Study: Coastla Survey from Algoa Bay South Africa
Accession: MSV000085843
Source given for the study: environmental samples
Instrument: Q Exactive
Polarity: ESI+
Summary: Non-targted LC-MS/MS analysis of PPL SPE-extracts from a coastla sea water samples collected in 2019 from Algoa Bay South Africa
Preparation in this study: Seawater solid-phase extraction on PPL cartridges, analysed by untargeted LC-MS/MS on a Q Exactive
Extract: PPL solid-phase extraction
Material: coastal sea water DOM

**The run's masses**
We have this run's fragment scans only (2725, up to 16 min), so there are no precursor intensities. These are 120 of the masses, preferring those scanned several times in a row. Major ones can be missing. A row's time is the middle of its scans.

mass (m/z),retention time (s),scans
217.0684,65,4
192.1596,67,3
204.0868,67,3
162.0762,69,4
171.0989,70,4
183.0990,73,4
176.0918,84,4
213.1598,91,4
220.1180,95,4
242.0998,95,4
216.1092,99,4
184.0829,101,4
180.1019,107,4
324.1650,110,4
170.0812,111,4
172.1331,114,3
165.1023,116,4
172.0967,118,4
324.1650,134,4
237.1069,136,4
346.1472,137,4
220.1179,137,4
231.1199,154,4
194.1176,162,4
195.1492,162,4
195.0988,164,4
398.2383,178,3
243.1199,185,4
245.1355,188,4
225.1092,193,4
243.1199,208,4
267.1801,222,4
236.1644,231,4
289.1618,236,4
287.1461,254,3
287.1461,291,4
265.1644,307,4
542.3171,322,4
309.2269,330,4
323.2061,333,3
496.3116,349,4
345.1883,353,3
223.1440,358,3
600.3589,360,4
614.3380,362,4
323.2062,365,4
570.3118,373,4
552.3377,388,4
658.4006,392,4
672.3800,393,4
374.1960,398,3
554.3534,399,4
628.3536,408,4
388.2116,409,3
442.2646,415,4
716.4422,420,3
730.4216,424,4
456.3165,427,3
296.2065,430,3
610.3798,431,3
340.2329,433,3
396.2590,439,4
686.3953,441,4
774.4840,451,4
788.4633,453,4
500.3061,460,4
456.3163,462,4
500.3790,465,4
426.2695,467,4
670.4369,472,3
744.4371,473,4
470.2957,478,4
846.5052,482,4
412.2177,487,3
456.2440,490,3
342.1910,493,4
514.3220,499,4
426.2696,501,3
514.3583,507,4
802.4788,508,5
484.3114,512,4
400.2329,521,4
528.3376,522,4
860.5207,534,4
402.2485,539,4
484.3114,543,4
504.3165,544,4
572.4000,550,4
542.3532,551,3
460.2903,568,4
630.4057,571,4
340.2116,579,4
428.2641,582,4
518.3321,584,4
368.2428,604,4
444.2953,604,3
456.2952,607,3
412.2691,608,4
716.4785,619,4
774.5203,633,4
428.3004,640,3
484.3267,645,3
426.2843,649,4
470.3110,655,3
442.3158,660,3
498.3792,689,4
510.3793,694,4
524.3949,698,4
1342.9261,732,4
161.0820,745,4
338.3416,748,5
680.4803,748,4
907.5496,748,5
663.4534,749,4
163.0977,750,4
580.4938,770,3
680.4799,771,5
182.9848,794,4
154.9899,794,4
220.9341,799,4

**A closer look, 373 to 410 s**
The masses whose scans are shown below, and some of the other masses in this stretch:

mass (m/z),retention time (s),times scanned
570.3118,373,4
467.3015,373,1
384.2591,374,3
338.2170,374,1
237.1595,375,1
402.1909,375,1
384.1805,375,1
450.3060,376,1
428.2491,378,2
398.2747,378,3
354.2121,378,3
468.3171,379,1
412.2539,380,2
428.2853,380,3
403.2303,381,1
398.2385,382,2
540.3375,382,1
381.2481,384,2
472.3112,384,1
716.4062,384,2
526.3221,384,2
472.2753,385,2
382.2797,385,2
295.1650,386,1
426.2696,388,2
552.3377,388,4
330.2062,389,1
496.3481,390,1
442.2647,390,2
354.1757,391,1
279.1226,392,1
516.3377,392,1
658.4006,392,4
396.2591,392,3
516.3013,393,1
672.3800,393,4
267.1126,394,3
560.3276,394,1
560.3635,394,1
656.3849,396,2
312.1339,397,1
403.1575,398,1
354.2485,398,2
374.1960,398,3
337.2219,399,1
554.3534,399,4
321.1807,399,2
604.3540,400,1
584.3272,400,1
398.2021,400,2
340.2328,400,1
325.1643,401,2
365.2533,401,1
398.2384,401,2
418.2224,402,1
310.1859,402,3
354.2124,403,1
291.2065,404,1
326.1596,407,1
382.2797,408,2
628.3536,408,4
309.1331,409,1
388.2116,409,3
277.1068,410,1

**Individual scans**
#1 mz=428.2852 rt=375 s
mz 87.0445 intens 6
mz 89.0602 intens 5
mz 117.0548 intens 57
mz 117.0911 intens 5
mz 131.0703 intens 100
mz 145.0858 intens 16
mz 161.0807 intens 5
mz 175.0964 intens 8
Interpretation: C19H42NO9+; most likely C19H38O9 as [M+NH4]+. No structure assigned. Confidence 0.85.
Peak assignments: m/z 87.0445 C4H7O2+; m/z 89.0602 C4H9O2+; m/z 117.0548 C5H9O3+; m/z 117.0911 C6H13O2+; m/z 131.0703 C6H11O3+; m/z 145.0858 C7H13O3+; m/z 161.0807 C7H13O4+; m/z 175.0964 C8H15O4+
Possible structures for C19H38O9 [M+NH4]+ (probability): COC(=O)CCOCCOCCOCCOCCOCCOCCOC(C)C (18%); CCOCCOCCOCCOCCOCCOCCOCCC(=O)OCC (14%); something else (68%)

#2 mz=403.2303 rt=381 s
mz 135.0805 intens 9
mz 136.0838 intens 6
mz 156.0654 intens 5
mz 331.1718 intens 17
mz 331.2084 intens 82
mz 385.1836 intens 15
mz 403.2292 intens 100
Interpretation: C18H36NaO8+; most likely C18H36O8 as [M+Na]+. No structure assigned. Confidence 0.91. Likely class: Carboxylic acids and derivatives. A better scan would help confirm this.
Peak assignments: m/z 135.0805 C9H11O+; m/z 331.2084 C15H32NaO6+ (loss of C3H4O2); m/z 403.2292 C18H36NaO8+ (precursor)
Possible structures for C18H36O8 [M+Na]+ (probability): CCC(C)COCCOCCOCCOCCOCCOCCC(=O)O (24%); CCCCCOCCOCCOCCOCCOCCOCCC(=O)O (19%); CC(O)COC(C)COC(C)COC(C)COC(C)COCCC(=O)O (5%); something else (52%)

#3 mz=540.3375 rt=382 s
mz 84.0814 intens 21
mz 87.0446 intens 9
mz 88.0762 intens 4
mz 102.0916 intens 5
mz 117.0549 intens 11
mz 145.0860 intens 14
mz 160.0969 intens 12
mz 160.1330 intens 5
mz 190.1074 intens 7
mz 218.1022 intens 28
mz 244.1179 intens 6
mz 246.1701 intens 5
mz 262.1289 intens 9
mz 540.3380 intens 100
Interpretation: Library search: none. No confident formula. Fragments with one fitting formula: 160.1330 C8H18NO2+, 160.0969 C7H14NO3+, 145.0860 C7H13O3+, 117.0549 C5H9O3+, 102.0916 C5H12NO+, 88.0762 C4H10NO+.

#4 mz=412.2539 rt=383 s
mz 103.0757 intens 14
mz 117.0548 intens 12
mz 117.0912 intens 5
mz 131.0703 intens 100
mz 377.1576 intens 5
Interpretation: C18H38NO9+; most likely C18H34O9 as [M+NH4]+. No structure assigned. Confidence 0.91.
Peak assignments: m/z 103.0757 C5H11O2+; m/z 117.0548 C5H9O3+; m/z 117.0912 C6H13O2+; m/z 131.0703 C6H11O3+

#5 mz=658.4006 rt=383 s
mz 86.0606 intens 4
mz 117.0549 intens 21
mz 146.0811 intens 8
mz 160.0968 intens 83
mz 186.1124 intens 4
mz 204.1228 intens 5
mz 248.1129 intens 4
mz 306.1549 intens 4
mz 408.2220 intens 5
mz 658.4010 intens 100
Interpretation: The ion is C30H60NO14+. Confidence 0.91.
Peak assignments: m/z 86.0606 C4H8NO+; m/z 117.0549 C5H9O3+; m/z 146.0811 C6H12NO3+; m/z 160.0968 C7H14NO3+; m/z 186.1124 C9H16NO3+; m/z 204.1228 C9H18NO4+; m/z 248.1129 C10H18NO6+; m/z 306.1549 C13H24NO7+; m/z 408.2220 C18H34NO9+; m/z 658.4010 C30H60NO14+ (precursor)

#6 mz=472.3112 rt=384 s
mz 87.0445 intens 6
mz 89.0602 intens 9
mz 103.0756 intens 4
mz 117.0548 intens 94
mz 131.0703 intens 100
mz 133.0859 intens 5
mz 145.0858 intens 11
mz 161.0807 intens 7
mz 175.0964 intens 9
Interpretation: C21H46NO10+; most likely C21H42O10 as [M+NH4]+. No structure assigned. Confidence 0.98. Likely class: Carboxylic acids and derivatives.
Peak assignments: m/z 87.0445 C4H7O2+; m/z 89.0602 C4H9O2+; m/z 103.0756 C5H11O2+; m/z 117.0548 C5H9O3+; m/z 131.0703 C6H11O3+; m/z 133.0859 C6H13O3+; m/z 145.0858 C7H13O3+; m/z 161.0807 C7H13O4+; m/z 175.0964 C8H15O4+
Possible structures for C21H42O10 [M+NH4]+ (probability): COC(=O)CCOCCOCCOCCOCCOCCOCCOCCOC(C)C (25%); CCOCCOCCOCCOCCOCCOCCOCCOCCC(=O)OCC (12%); CCCOCCOCCOCCOCCOCCOCCOCCOCCC(=O)OC (3%); something else (60%)

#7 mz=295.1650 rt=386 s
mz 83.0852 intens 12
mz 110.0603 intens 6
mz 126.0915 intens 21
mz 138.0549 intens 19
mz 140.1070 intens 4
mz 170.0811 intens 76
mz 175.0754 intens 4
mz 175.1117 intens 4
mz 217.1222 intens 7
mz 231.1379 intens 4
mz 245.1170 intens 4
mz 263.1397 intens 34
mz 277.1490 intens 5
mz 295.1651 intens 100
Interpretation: Ion formula probably C15H23N2O4+. Confidence 0.61.
Peak assignments: m/z 83.0852 C6H11+; m/z 110.0603 C6H8NO+; m/z 126.0915 C7H12NO+; m/z 138.0549 C7H8NO2+; m/z 140.1070 C8H14NO+; m/z 170.0811 C8H12NO3+; m/z 175.0754 C11H11O2+; m/z 175.1117 C12H15O+; m/z 217.1222 C14H17O2+ (loss of CH6N2O2); m/z 263.1397 C14H19N2O3+ (loss of CH4O); m/z 295.1651 C15H23N2O4+ (precursor)

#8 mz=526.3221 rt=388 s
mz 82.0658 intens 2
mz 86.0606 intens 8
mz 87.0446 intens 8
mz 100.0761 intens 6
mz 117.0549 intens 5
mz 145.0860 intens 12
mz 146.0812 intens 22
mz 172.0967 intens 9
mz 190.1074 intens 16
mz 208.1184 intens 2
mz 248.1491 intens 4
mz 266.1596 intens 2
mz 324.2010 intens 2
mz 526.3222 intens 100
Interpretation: C24H48NO11+; most likely C24H47NO11 as [M+H]+. No structure assigned. Confidence 0.87.
Peak assignments: m/z 82.0658 C5H8N+; m/z 86.0606 C4H8NO+; m/z 87.0446 C4H7O2+; m/z 100.0761 C5H10NO+; m/z 117.0549 C5H9O3+; m/z 145.0860 C7H13O3+; m/z 146.0812 C6H12NO3+; m/z 172.0967 C8H14NO3+; m/z 190.1074 C8H16NO4+; m/z 208.1184 C8H18NO5+; m/z 248.1491 C11H22NO5+; m/z 266.1596 C11H24NO6+; m/z 324.2010 C14H30NO7+; m/z 526.3222 C24H48NO11+ (precursor)

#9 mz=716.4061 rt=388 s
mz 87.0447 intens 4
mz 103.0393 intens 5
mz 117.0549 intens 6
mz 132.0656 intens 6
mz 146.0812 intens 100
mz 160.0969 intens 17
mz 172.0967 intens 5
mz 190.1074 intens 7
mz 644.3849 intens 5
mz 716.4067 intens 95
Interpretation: Formula only (level 4): ion C32H62NO16+; adduct uncertain.
Peak assignments: m/z 87.0447 C4H7O2+; m/z 103.0393 C4H7O3+; m/z 117.0549 C5H9O3+; m/z 132.0656 C5H10NO3+; m/z 146.0812 C6H12NO3+; m/z 160.0969 C7H14NO3+; m/z 172.0967 C8H14NO3+; m/z 190.1074 C8H16NO4+; m/z 644.3849 C29H58NO14+ (loss of C3H4O2); m/z 716.4067 C32H62NO16+ (precursor)

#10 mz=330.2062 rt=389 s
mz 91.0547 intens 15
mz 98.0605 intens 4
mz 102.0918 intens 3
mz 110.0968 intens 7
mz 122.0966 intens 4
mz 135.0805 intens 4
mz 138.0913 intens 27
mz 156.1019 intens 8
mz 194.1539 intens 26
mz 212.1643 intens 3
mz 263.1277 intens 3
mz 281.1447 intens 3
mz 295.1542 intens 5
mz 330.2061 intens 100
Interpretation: The ion is C20H28NO3+. Confidence 1.00.
Peak assignments: m/z 91.0547 C7H7+; m/z 98.0605 C5H8NO+; m/z 102.0918 C5H12NO+; m/z 110.0968 C7H12N+; m/z 122.0966 C8H12N+; m/z 135.0805 C9H11O+; m/z 138.0913 C8H12NO+; m/z 156.1019 C8H14NO2+; m/z 194.1539 C12H20NO+; m/z 212.1643 C12H22NO2+; m/z 330.2061 C20H28NO3+ (precursor)
Possible structures for C20H28NO3 [M]+ (probability): CCCC[N+]1(C)C2CC(OC(=O)Cc3ccccc3)CC1C1OC12 (10%); CC(C)C[N+]1(C)C2CC(OC(=O)Cc3ccccc3)CC1C1OC12 (in silico) (6%); something else (84%)

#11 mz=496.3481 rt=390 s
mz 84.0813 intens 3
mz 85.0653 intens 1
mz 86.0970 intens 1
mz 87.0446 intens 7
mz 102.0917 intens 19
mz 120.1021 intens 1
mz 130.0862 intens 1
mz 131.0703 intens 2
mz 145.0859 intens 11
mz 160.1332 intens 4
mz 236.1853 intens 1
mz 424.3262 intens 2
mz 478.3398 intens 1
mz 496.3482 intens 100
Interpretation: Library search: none. No confident formula. Fragments with one fitting formula: 160.1332 C8H18NO2+, 145.0859 C7H13O3+, 131.0703 C6H11O3+, 102.0917 C5H12NO+.

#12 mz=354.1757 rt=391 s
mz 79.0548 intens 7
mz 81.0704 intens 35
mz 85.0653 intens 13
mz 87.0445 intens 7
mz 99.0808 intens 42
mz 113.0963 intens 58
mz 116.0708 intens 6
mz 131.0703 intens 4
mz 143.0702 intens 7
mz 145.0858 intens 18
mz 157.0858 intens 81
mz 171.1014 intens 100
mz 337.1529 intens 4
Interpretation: The ion is C14H28NO9+. Confidence 0.96.
Peak assignments: m/z 79.0548 C6H7+; m/z 81.0704 C6H9+; m/z 85.0653 C5H9O+; m/z 87.0445 C4H7O2+; m/z 99.0808 C6H11O+; m/z 113.0963 C7H13O+; m/z 131.0703 C6H11O3+; m/z 143.0702 C7H11O3+; m/z 145.0858 C7H13O3+; m/z 157.0858 C8H13O3+; m/z 171.1014 C9H15O3+

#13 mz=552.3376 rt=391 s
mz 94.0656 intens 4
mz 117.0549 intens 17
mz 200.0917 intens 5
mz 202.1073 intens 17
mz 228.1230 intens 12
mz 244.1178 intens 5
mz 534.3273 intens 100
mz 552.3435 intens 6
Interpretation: C26H50NO11+; most likely C26H49NO11 as [M+H]+. No structure assigned. Confidence 0.94.
Peak assignments: m/z 94.0656 C6H8N+; m/z 117.0549 C5H9O3+; m/z 200.0917 C9H14NO4+; m/z 202.1073 C9H16NO4+; m/z 228.1230 C11H18NO4+; m/z 244.1178 C11H18NO5+; m/z 534.3273 C26H48NO10+ (loss of H2O); m/z 552.3435 C26H50NO11+ (precursor)

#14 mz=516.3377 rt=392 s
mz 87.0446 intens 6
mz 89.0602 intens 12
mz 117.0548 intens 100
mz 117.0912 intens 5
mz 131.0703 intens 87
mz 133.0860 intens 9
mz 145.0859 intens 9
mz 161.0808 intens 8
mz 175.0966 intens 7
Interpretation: C23H50NO11+; most likely C23H46O11 as [M+NH4]+. No structure assigned. Confidence 0.98.
Peak assignments: m/z 87.0446 C4H7O2+; m/z 89.0602 C4H9O2+; m/z 117.0548 C5H9O3+; m/z 117.0912 C6H13O2+; m/z 131.0703 C6H11O3+; m/z 133.0860 C6H13O3+; m/z 145.0859 C7H13O3+; m/z 161.0808 C7H13O4+; m/z 175.0966 C8H15O4+

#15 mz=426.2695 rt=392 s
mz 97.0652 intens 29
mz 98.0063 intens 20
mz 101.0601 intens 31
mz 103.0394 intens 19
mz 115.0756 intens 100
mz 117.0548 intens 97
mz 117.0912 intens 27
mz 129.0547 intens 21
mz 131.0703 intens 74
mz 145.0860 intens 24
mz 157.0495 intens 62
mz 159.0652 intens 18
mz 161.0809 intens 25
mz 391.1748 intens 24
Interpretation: Ion formula probably C19H40NO9+. Confidence 0.56.
Peak assignments: m/z 97.0652 C6H9O+; m/z 101.0601 C5H9O2+; m/z 103.0394 C4H7O3+; m/z 115.0756 C6H11O2+; m/z 117.0548 C5H9O3+; m/z 117.0912 C6H13O2+; m/z 129.0547 C6H9O3+; m/z 131.0703 C6H11O3+; m/z 145.0860 C7H13O3+; m/z 157.0495 C7H9O4+; m/z 159.0652 C7H11O4+; m/z 161.0809 C7H13O4+

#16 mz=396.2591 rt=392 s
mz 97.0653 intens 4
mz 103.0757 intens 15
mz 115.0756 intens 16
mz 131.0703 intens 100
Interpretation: Ion formula probably C18H38NO8+. Confidence 0.53.
Peak assignments: m/z 97.0653 C6H9O+; m/z 103.0757 C5H11O2+; m/z 115.0756 C6H11O2+; m/z 131.0703 C6H11O3+

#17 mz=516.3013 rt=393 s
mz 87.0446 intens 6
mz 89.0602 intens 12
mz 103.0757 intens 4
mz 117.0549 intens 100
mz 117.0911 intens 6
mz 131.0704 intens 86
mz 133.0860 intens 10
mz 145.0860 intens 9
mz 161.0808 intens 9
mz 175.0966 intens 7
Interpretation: C22H46NO12+; most likely C22H42O12 as [M+NH4]+. No structure assigned. Confidence 0.84. Likely class: Carboxylic acids and derivatives.
Peak assignments: m/z 87.0446 C4H7O2+; m/z 89.0602 C4H9O2+; m/z 103.0757 C5H11O2+; m/z 117.0549 C5H9O3+; m/z 117.0911 C6H13O2+; m/z 131.0704 C6H11O3+; m/z 133.0860 C6H13O3+; m/z 145.0860 C7H13O3+; m/z 161.0808 C7H13O4+; m/z 175.0966 C8H15O4+

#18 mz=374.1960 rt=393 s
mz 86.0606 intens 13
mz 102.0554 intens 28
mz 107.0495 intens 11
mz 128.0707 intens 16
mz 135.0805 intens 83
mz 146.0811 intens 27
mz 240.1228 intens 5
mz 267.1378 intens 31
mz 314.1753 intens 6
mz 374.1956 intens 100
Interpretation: C21H28NO5+; most likely C21H27NO5 as [M+H]+. No structure assigned. Confidence 0.99.
Peak assignments: m/z 86.0606 C4H8NO+; m/z 102.0554 C4H8NO2+; m/z 107.0495 C7H7O+; m/z 128.0707 C6H10NO2+; m/z 135.0805 C9H11O+; m/z 146.0811 C6H12NO3+; m/z 240.1228 C12H18NO4+; m/z 267.1378 C18H19O2+; m/z 314.1753 C19H24NO3+ (loss of C2H4O2); m/z 374.1956 C21H28NO5+ (precursor)

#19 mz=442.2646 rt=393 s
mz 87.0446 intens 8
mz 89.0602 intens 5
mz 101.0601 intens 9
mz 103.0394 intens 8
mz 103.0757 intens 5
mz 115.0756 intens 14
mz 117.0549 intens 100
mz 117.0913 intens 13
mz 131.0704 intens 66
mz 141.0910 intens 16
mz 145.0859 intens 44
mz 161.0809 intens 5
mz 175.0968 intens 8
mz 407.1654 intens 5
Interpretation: C19H40NO10+; most likely C19H36O10 as [M+NH4]+. No structure assigned. Confidence 0.90.
Peak assignments: m/z 87.0446 C4H7O2+; m/z 89.0602 C4H9O2+; m/z 101.0601 C5H9O2+; m/z 103.0394 C4H7O3+; m/z 103.0757 C5H11O2+; m/z 115.0756 C6H11O2+; m/z 117.0549 C5H9O3+; m/z 117.0913 C6H13O2+; m/z 131.0704 C6H11O3+; m/z 141.0910 C8H13O2+; m/z 145.0859 C7H13O3+; m/z 161.0809 C7H13O4+; m/z 175.0968 C8H15O4+

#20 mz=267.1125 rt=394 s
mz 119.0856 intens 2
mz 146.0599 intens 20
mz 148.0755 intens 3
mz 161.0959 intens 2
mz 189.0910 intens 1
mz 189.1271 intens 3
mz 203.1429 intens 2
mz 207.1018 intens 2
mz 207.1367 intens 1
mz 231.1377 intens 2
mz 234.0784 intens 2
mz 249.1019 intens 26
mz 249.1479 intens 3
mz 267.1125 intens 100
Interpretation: C16H15N2O2+; most likely C16H14N2O2 as [M+H]+. No structure assigned. Confidence 0.85.
Peak assignments: m/z 119.0856 C9H11+; m/z 146.0599 C9H8NO+; m/z 148.0755 C9H10NO+; m/z 189.0910 C12H13O2+ (loss of C4H2N2); m/z 249.1019 C16H13N2O+ (loss of H2O); m/z 267.1125 C16H15N2O2+ (precursor)

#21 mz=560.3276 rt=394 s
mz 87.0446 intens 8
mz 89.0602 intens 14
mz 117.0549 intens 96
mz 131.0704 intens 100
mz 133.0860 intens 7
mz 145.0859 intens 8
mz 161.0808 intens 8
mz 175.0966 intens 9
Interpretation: Ion formula probably C24H50NO13+. This spectrum alone may not be enough to confirm it. Confidence 0.67.
Peak assignments: m/z 87.0446 C4H7O2+; m/z 89.0602 C4H9O2+; m/z 117.0549 C5H9O3+; m/z 131.0704 C6H11O3+; m/z 133.0860 C6H13O3+; m/z 145.0859 C7H13O3+; m/z 161.0808 C7H13O4+; m/z 175.0966 C8H15O4+

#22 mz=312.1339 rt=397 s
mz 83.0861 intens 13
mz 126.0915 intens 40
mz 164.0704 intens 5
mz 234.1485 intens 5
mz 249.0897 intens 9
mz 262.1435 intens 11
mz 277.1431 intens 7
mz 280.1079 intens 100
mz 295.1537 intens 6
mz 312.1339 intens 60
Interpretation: C17H18N3O3+; most likely C17H17N3O3 as [M+H]+. No structure assigned. Confidence 0.84.
Peak assignments: m/z 83.0861 C6H11+; m/z 126.0915 C7H12NO+; m/z 164.0704 C9H10NO2+; m/z 280.1079 C16H14N3O2+ (loss of CH4O); m/z 312.1339 C17H18N3O3+ (precursor)

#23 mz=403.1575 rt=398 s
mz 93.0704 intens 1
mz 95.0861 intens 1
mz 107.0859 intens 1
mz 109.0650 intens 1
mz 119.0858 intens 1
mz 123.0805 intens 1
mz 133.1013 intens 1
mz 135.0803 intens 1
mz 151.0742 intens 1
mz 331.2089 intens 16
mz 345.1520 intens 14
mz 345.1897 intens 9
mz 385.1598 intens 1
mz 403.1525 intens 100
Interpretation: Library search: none. No confident formula. Fragments with one fitting formula: 135.0803 C9H11O+, 123.0805 C8H11O+, 119.0858 C9H11+, 107.0859 C8H11+.

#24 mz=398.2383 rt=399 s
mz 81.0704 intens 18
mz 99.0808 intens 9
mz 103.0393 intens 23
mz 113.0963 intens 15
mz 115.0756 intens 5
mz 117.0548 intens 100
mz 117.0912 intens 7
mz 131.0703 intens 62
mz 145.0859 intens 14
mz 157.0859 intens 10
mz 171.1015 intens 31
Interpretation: C17H36NO9+; most likely C17H32O9 as [M+NH4]+. No structure assigned. Confidence 0.75.
Peak assignments: m/z 81.0704 C6H9+; m/z 99.0808 C6H11O+; m/z 103.0393 C4H7O3+; m/z 113.0963 C7H13O+; m/z 115.0756 C6H11O2+; m/z 117.0548 C5H9O3+; m/z 117.0912 C6H13O2+; m/z 131.0703 C6H11O3+; m/z 145.0859 C7H13O3+; m/z 157.0859 C8H13O3+; m/z 171.1015 C9H15O3+

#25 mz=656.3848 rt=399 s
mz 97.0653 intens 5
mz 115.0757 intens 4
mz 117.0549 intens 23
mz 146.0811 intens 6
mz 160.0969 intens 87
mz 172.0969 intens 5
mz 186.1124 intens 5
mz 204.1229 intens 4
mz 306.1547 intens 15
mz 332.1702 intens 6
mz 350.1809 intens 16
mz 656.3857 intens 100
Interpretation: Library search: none. Candidate ion formulas, none certain: C30H58NO14+, score 0.82. Under C30H58NO14+: fragment formulas: 350.1809 C15H28NO8+, 332.1702 C15H26NO7+, 306.1547 C13H24NO7+, 204.1229 C9H18NO4+, 186.1124 C9H16NO3+, 172.0969 C8H14NO3+, 160.0969 C7H14NO3+, 117.0549 C5H9O3+, 115.0757 C6H11O2+, 97.0653 C6H9O+.

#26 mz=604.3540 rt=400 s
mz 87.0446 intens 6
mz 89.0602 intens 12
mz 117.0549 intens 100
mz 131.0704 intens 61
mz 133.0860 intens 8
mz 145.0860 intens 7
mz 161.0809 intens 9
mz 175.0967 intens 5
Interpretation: Ion formula probably C26H54NO14+. Confidence 0.51.
Peak assignments: m/z 87.0446 C4H7O2+; m/z 89.0602 C4H9O2+; m/z 117.0549 C5H9O3+; m/z 131.0704 C6H11O3+; m/z 133.0860 C6H13O3+; m/z 145.0860 C7H13O3+; m/z 161.0809 C7H13O4+; m/z 175.0967 C8H15O4+

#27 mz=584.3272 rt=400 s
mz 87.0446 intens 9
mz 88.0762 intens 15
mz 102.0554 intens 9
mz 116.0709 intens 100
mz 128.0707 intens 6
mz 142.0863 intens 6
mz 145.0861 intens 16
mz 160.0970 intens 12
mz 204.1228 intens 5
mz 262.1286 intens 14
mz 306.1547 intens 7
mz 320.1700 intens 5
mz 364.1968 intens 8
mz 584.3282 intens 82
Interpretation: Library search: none. Candidate ion formulas, none certain: C26H50NO13+, score 0.60. Under C26H50NO13+: assigned product ions: 364.1968 C16H30NO8+, 320.1700 C14H26NO7+, 306.1547 C13H24NO7+, 262.1286 C11H20NO6+, 204.1228 C9H18NO4+, 160.0970 C7H14NO3+, 145.0861 C7H13O3+, 87.0446 C4H7O2+.

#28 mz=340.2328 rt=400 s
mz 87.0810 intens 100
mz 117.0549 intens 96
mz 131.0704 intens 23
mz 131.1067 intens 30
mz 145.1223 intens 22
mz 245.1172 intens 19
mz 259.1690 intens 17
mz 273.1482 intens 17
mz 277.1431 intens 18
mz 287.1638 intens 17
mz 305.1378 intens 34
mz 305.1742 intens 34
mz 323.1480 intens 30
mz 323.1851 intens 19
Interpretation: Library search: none. No confident formula. Fragments with one fitting formula: 145.1223 C8H17O2+, 131.1067 C7H15O2+, 131.0704 C6H11O3+, 117.0549 C5H9O3+.

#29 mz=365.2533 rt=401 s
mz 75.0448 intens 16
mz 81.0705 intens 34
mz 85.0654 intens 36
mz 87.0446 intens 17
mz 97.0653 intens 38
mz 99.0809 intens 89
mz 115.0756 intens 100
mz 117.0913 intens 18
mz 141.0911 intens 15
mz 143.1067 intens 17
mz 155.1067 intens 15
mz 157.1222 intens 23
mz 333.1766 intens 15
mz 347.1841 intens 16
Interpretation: Ion formula probably C18H37O7+. This ion alone may not settle the call. Confidence 0.61.
Peak assignments: m/z 75.0448 C3H7O2+; m/z 81.0705 C6H9+; m/z 85.0654 C5H9O+; m/z 87.0446 C4H7O2+; m/z 97.0653 C6H9O+; m/z 99.0809 C6H11O+; m/z 115.0756 C6H11O2+; m/z 117.0913 C6H13O2+; m/z 141.0911 C8H13O2+; m/z 143.1067 C8H15O2+; m/z 155.1067 C9H15O2+; m/z 157.1222 C9H17O2+

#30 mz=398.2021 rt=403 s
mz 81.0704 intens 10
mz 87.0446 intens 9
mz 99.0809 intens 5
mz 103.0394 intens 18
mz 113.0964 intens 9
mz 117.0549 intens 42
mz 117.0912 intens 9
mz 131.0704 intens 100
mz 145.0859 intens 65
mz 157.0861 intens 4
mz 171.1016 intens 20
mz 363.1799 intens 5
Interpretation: Ion formula probably C16H32NO10+. This spectrum alone may not be enough to confirm it. Confidence 0.64.
Peak assignments: m/z 81.0704 C6H9+; m/z 87.0446 C4H7O2+; m/z 99.0809 C6H11O+; m/z 103.0394 C4H7O3+; m/z 113.0964 C7H13O+; m/z 117.0549 C5H9O3+; m/z 117.0912 C6H13O2+; m/z 131.0704 C6H11O3+; m/z 145.0859 C7H13O3+; m/z 157.0861 C8H13O3+; m/z 171.1016 C9H15O3+

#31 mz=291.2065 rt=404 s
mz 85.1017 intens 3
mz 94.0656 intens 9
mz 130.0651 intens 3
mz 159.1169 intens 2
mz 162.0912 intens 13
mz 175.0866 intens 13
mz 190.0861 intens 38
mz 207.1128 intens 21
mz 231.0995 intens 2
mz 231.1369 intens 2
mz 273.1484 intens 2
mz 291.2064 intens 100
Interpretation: C17H27N2O2+; most likely C17H26N2O2 as [M+H]+. No structure assigned. Confidence 0.87.
Peak assignments: m/z 85.1017 C6H13+; m/z 94.0656 C6H8N+; m/z 130.0651 C9H8N+; m/z 159.1169 C12H15+; m/z 162.0912 C10H12NO+; m/z 175.0866 C10H11N2O+; m/z 190.0861 C11H12NO2+; m/z 207.1128 C11H15N2O2+ (loss of C6H12); m/z 291.2064 C17H27N2O2+ (precursor)

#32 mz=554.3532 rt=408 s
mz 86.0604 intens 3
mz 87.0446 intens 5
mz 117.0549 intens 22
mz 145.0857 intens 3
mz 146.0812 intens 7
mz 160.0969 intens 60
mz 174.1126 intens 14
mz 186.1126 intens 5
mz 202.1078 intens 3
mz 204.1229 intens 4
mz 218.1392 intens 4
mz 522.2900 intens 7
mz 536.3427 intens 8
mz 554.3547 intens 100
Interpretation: The ion is C26H52NO11+. Confidence 0.90.
Peak assignments: m/z 86.0604 C4H8NO+; m/z 87.0446 C4H7O2+; m/z 117.0549 C5H9O3+; m/z 145.0857 C7H13O3+; m/z 146.0812 C6H12NO3+; m/z 160.0969 C7H14NO3+; m/z 174.1126 C8H16NO3+; m/z 186.1126 C9H16NO3+; m/z 202.1078 C9H16NO4+; m/z 204.1229 C9H18NO4+; m/z 218.1392 C10H20NO4+; m/z 536.3427 C26H50NO10+ (loss of H2O); m/z 554.3547 C26H52NO11+ (precursor)

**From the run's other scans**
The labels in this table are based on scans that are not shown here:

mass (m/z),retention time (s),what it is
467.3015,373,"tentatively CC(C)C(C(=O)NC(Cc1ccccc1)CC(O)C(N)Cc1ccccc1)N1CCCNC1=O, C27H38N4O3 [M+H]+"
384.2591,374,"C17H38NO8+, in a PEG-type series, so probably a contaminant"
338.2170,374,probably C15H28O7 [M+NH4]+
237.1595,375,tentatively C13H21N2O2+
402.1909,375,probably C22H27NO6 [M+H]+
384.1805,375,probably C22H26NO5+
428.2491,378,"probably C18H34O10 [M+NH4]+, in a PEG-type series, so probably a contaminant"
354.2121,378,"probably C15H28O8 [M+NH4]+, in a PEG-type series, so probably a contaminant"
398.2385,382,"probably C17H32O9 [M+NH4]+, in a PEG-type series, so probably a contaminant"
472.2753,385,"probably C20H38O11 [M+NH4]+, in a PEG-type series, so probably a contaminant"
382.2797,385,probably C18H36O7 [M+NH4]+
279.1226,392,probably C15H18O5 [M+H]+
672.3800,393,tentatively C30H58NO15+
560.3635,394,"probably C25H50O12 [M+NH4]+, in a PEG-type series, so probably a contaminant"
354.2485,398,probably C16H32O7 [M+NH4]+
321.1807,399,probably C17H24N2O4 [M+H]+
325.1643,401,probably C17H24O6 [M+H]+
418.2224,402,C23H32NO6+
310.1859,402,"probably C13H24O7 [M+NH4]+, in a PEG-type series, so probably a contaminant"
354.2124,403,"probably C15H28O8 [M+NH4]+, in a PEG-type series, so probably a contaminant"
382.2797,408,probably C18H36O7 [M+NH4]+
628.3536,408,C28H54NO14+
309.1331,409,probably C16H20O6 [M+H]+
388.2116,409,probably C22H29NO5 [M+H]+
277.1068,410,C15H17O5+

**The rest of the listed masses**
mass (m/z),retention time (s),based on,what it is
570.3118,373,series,"likely a PEG-type polymer or detergent, one of a series with steps of C2H4O"
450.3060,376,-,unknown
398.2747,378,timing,probably [M+NH4]+ of the molecule that gives 403.2303 (C18H36O8)
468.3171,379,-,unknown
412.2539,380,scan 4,"probably C18H34O9 [M+NH4]+, in a PEG-type series, so probably a contaminant"
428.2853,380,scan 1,"probably C19H38O9 [M+NH4]+, in a PEG-type series, so probably a contaminant"
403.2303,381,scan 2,probably C18H36O8 [M+Na]+
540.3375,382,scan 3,unknown
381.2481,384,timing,probably [M+H]+ of the molecule that gives 403.2303 (C18H36O8)
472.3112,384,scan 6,"probably C21H42O10 [M+NH4]+, in a PEG-type series, so probably a contaminant"
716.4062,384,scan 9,C32H62NO16+
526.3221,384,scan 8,probably C24H47NO11 [M+H]+
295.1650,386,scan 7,tentatively C15H23N2O4+
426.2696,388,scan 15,tentatively C19H40NO9+
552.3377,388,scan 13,probably C26H49NO11 [M+H]+
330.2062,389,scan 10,C20H28NO3+
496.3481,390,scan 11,unknown
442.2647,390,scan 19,"probably C19H36O10 [M+NH4]+, in a PEG-type series, so probably a contaminant"
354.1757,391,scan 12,C14H28NO9+
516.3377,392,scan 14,"probably C23H46O11 [M+NH4]+, in a PEG-type series, so probably a contaminant"
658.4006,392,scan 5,C30H60NO14+
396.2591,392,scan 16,tentatively C18H38NO8+
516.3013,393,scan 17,"probably C22H42O12 [M+NH4]+, in a PEG-type series, so probably a contaminant"
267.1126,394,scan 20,probably C16H14N2O2 [M+H]+
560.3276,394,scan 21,"tentatively C24H50NO13+, in a PEG-type series, so probably a contaminant"
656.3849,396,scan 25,unknown
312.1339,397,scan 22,probably C17H17N3O3 [M+H]+
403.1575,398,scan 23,unknown
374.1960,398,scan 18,probably C21H27NO5 [M+H]+
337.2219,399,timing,probably [M+H]+ of the molecule that gives 354.2485 (C16H32O7)
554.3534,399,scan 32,C26H52NO11+
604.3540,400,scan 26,"tentatively C26H54NO14+, in a PEG-type series, so probably a contaminant"
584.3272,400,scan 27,unknown
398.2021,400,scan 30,tentatively C16H32NO10+
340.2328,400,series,"likely a PEG-type polymer or detergent, one of a series with steps of C2H4O"
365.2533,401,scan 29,tentatively C18H37O7+
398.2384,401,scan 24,"probably C17H32O9 [M+NH4]+, in a PEG-type series, so probably a contaminant"
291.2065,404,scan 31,probably C17H26N2O2 [M+H]+
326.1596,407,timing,probably [M+NH4]+ of the molecule that gives 309.1331 (C16H20O6)

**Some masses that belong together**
- At 381 s, 3 masses probably come from one molecule, C18H36O8: 403.2303 [M+Na]+, 381.2481 [M+H]+ and 398.2747 [M+NH4]+.
- At 398 s, 2 masses probably come from one molecule, C16H32O7: 354.2485 [M+NH4]+ and 337.2219 [M+H]+.
- At 409 s, 2 masses probably come from one molecule, C16H20O6: 309.1331 [M+H]+ and 326.1596 [M+NH4]+.